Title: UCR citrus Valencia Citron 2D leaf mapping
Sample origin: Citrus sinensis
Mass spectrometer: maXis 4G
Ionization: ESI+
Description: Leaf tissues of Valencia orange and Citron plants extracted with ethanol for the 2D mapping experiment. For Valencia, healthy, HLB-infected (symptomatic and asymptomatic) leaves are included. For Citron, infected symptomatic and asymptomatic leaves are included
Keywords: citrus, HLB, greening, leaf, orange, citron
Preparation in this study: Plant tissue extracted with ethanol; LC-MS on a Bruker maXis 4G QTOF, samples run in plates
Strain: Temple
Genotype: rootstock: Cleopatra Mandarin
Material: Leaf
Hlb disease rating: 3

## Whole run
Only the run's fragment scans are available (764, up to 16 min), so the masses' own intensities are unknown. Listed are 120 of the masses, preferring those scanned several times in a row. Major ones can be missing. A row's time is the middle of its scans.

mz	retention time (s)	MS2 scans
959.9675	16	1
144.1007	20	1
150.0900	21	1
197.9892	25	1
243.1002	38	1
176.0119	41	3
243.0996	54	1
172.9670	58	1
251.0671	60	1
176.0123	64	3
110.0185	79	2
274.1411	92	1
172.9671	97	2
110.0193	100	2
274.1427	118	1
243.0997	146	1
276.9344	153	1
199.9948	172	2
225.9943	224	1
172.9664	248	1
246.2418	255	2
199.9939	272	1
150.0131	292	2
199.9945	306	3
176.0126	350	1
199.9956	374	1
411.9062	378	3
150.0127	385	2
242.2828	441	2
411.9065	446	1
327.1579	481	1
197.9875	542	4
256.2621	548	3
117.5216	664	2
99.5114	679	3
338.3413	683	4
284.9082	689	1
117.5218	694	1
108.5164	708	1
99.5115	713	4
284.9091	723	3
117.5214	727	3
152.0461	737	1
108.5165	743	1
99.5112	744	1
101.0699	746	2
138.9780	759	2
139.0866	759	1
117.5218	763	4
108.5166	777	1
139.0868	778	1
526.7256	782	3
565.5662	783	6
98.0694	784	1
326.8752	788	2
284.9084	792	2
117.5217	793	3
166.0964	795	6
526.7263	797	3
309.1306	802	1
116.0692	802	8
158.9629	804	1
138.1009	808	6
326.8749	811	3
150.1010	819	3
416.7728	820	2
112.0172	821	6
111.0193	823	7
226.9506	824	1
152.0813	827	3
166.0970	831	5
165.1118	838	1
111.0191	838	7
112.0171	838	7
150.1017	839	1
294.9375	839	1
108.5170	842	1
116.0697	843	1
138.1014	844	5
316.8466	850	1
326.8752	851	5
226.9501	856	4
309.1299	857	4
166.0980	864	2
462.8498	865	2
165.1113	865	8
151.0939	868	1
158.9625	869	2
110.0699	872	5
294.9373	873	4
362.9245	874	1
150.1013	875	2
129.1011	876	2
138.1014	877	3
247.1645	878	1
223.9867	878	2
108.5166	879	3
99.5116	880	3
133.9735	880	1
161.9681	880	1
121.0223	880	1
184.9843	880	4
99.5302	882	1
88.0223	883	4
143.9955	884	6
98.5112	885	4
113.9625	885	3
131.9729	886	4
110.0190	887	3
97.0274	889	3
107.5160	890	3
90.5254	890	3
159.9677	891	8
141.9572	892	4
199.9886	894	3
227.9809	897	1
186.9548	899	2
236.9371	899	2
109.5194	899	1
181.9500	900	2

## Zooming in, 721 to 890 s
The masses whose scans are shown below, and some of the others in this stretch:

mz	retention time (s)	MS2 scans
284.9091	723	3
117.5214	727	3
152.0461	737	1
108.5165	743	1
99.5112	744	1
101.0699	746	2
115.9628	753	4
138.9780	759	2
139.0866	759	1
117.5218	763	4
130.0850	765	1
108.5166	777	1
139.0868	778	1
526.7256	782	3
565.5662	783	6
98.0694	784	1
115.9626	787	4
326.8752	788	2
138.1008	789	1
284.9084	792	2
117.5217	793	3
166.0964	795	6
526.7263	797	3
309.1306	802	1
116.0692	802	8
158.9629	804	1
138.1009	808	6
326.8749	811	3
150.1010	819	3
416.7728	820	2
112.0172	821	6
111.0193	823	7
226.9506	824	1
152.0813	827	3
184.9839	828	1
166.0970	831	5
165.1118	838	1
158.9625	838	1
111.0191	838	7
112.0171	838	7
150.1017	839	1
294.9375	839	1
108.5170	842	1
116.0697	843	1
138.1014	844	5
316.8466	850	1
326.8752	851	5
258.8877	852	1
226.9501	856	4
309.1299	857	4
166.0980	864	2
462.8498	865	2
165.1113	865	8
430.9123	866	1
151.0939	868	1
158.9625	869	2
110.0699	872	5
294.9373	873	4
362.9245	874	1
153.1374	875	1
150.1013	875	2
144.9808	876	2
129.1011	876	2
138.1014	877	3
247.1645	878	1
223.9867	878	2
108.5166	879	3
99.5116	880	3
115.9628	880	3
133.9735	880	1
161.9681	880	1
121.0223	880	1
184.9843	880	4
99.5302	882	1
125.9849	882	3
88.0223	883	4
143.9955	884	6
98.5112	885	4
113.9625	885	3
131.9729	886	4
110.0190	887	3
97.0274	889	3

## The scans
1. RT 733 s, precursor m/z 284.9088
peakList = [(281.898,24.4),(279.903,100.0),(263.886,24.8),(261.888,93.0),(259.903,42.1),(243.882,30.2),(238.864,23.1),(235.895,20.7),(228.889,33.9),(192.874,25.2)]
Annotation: Reads as inorganic or metal-containing ion. A better scan would help confirm this.

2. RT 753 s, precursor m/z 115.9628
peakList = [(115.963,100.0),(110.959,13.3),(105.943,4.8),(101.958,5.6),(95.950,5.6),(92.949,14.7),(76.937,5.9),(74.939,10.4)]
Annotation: Reads as inorganic or metal-containing ion. A better scan would help confirm this.

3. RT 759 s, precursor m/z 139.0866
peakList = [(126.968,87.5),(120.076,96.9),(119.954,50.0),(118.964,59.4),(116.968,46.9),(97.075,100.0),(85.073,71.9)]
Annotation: Tentative composition C7H11N2O+.

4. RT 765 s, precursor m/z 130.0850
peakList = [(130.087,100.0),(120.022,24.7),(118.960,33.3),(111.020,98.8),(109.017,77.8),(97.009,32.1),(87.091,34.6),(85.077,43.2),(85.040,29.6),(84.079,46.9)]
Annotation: Tentative composition C6H12NO2+. A better scan would help confirm this. Much of the strong signal is not assigned to this ion.

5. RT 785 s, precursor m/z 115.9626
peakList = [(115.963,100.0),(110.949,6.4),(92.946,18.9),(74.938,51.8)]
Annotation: Reads as inorganic or metal-containing ion.

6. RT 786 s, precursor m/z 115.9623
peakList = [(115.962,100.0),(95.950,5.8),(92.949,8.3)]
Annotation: Reads as inorganic or metal-containing ion. A better scan would help confirm this.

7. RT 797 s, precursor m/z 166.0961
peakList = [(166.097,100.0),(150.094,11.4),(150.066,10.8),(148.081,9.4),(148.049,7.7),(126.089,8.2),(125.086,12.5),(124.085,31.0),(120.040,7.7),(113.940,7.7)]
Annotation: Tentative composition C8H12N3O+. A better scan would help confirm this.

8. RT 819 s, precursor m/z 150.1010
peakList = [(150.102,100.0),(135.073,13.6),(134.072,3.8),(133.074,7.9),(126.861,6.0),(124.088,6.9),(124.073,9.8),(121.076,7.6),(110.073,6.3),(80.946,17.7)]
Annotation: Tentative composition C8H12N3+. A better scan would help confirm this.

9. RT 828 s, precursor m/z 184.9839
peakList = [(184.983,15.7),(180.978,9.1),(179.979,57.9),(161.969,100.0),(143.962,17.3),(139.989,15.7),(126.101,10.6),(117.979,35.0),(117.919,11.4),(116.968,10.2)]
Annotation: Reads as inorganic or metal-containing ion.

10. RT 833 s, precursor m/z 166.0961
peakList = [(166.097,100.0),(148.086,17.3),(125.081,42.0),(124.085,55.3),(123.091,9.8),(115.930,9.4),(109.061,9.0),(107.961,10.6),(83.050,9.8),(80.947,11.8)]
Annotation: Likely formula C8H11N3O ([M+H]+, ion C8H12N3O+).
Fragment ions: 166.097 = C8H12N3O+ (precursor); 148.086 = C8H10N3+; 124.085 = C6H10N3+; 123.091 = C7H11N2+; 83.050 = C5H7O+
Candidates for C8H11N3O [M+H]+, with the chance of each: N-(4,6-dimethylpyrimidin-2-yl)acetamide, CC(=O)Nc1nc(C)cc(C)n1 (0.35); N-(2,4-diaminophenyl)acetamide, CC(=O)Nc1ccc(N)cc1N (0.05); other (0.60)

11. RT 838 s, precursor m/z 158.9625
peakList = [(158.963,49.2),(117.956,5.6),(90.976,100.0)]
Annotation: Reads as salt cluster ion. A better scan would help confirm this.

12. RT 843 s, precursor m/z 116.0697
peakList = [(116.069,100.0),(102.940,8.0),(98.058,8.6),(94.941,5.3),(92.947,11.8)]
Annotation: Tentative composition C5H10NO2+. A better scan would help confirm this.

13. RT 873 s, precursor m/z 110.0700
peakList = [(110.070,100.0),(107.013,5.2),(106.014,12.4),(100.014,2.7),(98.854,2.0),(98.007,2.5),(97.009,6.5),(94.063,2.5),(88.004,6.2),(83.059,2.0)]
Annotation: Precursor loses HCN to 83.059.

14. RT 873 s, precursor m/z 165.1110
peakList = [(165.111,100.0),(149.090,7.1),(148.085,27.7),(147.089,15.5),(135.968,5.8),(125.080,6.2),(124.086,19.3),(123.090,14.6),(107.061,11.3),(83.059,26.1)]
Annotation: Tentative composition C6H14N4Na+. The call may need more than this one scan.
Fragment ions: 165.111 = C6H14N4Na+ (precursor); 148.085 = C6H11N3Na+; 124.086 = C6H10N3+; 123.090 = C5H12N2Na+; 83.059 = C4H7N2+

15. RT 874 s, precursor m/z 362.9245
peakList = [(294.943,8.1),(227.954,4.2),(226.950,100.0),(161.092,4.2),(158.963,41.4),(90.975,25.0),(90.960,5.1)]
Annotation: Reads as salt cluster ion.

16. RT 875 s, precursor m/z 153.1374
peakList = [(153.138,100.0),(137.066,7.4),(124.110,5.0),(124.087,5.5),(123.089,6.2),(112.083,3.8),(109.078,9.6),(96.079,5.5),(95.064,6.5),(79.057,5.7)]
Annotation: Tentative composition C9H17N2+. A better scan would help confirm this.

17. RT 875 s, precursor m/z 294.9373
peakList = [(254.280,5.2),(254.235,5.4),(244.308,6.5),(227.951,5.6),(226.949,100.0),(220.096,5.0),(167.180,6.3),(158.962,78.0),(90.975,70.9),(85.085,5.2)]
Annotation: Reads as salt cluster ion.

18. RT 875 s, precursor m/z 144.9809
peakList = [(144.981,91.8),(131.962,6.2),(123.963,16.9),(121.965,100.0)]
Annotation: Reads as inorganic or metal-containing ion.

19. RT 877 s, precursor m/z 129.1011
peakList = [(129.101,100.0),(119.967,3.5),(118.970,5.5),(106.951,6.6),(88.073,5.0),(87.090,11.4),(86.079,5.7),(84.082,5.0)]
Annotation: Tentative composition C6H13N2O+. A better scan would help confirm this.

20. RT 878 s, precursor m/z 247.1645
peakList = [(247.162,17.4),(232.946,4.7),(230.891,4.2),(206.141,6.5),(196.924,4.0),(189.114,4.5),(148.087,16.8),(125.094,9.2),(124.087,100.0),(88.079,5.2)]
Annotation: Tentative composition C12H19N6+. A better scan would help confirm this.
Fragment ions: 206.141 = C10H16N5+; 189.114 = C10H13N4+; 148.087 = C8H10N3+; 124.087 = C6H10N3+

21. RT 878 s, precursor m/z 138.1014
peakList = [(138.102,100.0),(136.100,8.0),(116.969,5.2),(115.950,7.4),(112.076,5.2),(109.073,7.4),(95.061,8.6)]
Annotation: Tentative composition C7H12N3+. A better scan would help confirm this.

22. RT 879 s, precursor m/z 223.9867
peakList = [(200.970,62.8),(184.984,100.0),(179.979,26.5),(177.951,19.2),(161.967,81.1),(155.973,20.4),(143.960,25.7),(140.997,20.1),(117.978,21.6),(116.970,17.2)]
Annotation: Reads as inorganic or metal-containing ion.

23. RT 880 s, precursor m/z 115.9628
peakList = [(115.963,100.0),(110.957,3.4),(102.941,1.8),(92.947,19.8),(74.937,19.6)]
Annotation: Reads as inorganic or metal-containing ion.

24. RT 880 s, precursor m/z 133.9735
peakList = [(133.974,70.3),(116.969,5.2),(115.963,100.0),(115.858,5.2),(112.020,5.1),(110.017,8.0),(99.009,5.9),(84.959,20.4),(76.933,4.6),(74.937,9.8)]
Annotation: Reads as inorganic or metal-containing ion.

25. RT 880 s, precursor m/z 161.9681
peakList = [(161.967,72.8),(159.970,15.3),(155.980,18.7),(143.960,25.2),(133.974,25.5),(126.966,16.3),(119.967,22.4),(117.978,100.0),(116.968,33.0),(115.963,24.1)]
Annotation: Reads as inorganic or metal-containing ion. A better scan would help confirm this.

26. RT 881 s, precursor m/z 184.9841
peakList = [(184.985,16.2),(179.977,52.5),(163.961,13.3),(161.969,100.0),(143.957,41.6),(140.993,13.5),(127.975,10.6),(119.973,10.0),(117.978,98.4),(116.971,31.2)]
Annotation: Reads as inorganic or metal-containing ion.

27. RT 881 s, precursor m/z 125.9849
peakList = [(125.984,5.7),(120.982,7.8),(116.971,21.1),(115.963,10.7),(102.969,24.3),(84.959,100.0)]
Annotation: Reads as inorganic or metal-containing ion.

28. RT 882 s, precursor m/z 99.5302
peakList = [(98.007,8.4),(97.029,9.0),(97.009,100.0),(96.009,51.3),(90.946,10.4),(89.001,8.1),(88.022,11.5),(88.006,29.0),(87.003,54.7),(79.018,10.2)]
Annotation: No confident match or formula.

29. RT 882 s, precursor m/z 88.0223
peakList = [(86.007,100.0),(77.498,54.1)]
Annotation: Composition C3H6NS+; not identified further. A better scan would help confirm this.

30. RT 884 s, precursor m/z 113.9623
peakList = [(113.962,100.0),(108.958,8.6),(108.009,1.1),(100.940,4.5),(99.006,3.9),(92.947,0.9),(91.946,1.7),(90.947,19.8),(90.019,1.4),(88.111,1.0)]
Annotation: Reads as inorganic or metal-containing ion.

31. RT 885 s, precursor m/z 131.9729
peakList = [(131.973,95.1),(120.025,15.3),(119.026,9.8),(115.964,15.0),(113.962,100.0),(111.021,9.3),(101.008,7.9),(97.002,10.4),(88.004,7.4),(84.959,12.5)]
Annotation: Likely iron adduct ion: FeC2H6NO2+. A better scan would help confirm this.

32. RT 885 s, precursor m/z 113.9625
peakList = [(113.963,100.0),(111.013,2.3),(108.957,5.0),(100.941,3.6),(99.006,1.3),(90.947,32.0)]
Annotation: Reads as inorganic or metal-containing ion. A better scan would help confirm this.

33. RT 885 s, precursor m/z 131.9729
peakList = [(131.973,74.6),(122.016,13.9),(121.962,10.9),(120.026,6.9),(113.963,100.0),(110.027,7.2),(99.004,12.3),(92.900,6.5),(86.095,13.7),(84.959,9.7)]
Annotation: Likely iron adduct ion: FeC2H6NO2+. A better scan would help confirm this.

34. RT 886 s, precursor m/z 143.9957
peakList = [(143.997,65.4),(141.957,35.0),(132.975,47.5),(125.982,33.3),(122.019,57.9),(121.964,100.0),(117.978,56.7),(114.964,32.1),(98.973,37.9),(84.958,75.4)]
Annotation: Reads as inorganic or metal-containing ion.

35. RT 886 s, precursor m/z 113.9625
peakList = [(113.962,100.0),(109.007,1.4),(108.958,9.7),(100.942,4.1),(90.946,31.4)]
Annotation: Reads as inorganic or metal-containing ion. A better scan would help confirm this.

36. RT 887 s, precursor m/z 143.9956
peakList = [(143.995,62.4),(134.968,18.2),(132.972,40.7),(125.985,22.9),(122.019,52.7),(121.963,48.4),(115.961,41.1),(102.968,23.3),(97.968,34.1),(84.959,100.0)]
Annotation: Reads as inorganic or metal-containing ion. A better scan would help confirm this.

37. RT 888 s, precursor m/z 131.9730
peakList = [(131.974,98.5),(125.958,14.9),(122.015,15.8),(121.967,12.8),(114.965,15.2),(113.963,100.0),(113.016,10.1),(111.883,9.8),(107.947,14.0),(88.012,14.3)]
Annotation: Likely iron adduct ion: FeC2H6NO2+. A better scan would help confirm this.

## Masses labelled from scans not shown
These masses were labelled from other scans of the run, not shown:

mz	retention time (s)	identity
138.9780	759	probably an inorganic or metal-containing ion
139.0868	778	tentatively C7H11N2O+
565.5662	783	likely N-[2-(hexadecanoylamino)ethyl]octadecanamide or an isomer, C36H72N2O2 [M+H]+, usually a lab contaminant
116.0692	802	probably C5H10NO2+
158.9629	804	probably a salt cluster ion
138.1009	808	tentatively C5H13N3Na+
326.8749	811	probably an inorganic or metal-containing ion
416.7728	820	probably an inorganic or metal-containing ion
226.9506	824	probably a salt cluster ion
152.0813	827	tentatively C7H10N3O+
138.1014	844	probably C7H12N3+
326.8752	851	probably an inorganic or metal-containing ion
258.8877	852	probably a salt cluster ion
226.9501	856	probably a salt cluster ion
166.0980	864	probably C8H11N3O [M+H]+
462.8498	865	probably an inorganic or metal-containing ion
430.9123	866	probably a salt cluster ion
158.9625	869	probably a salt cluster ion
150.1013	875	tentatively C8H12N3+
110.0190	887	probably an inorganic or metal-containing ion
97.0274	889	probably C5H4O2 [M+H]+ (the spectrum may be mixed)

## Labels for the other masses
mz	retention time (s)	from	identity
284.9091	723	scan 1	probably an inorganic or metal-containing ion
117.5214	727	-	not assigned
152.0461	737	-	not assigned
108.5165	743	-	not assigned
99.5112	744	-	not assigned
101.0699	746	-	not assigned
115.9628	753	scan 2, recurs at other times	probably an inorganic or metal-containing ion (perhaps background, or a peak's tail)
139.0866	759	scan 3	tentatively C7H11N2O+
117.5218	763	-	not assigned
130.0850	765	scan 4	tentatively C6H12NO2+ (the spectrum may be mixed)
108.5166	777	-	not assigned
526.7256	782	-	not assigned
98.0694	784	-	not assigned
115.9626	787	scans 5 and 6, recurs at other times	probably an inorganic or metal-containing ion (perhaps background, or a peak's tail)
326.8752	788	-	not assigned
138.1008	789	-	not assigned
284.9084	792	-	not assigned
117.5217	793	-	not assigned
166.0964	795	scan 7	tentatively C8H12N3O+
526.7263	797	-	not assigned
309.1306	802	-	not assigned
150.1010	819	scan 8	tentatively C8H12N3+
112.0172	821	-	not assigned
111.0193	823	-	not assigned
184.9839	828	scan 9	probably an inorganic or metal-containing ion
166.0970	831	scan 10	probably C8H11N3O [M+H]+
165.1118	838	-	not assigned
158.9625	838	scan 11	probably a salt cluster ion
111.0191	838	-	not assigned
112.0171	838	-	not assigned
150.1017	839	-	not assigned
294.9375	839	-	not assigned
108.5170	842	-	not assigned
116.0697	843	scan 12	tentatively C5H10NO2+
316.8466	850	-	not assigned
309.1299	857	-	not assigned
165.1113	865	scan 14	tentatively C6H14N4Na+
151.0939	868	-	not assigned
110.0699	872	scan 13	not assigned
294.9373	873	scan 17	probably a salt cluster ion
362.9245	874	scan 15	probably a salt cluster ion
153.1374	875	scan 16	tentatively C9H17N2+
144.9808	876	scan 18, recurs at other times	probably an inorganic or metal-containing ion (perhaps background, or a peak's tail)
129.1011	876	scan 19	tentatively C6H13N2O+
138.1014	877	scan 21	tentatively C7H12N3+
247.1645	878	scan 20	tentatively C12H19N6+
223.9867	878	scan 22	probably an inorganic or metal-containing ion
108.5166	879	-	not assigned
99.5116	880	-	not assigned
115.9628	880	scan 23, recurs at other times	probably an inorganic or metal-containing ion (perhaps background, or a peak's tail)
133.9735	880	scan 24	probably an inorganic or metal-containing ion
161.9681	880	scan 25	probably an inorganic or metal-containing ion
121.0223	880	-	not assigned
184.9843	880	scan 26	probably an inorganic or metal-containing ion
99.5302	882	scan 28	not assigned
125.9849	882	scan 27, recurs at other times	probably an inorganic or metal-containing ion (perhaps background, or a peak's tail)
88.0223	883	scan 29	probably C3H6NS+
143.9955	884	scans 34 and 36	probably an inorganic or metal-containing ion
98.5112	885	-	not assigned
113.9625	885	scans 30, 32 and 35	probably an inorganic or metal-containing ion
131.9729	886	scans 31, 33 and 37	probably an iron adduct ion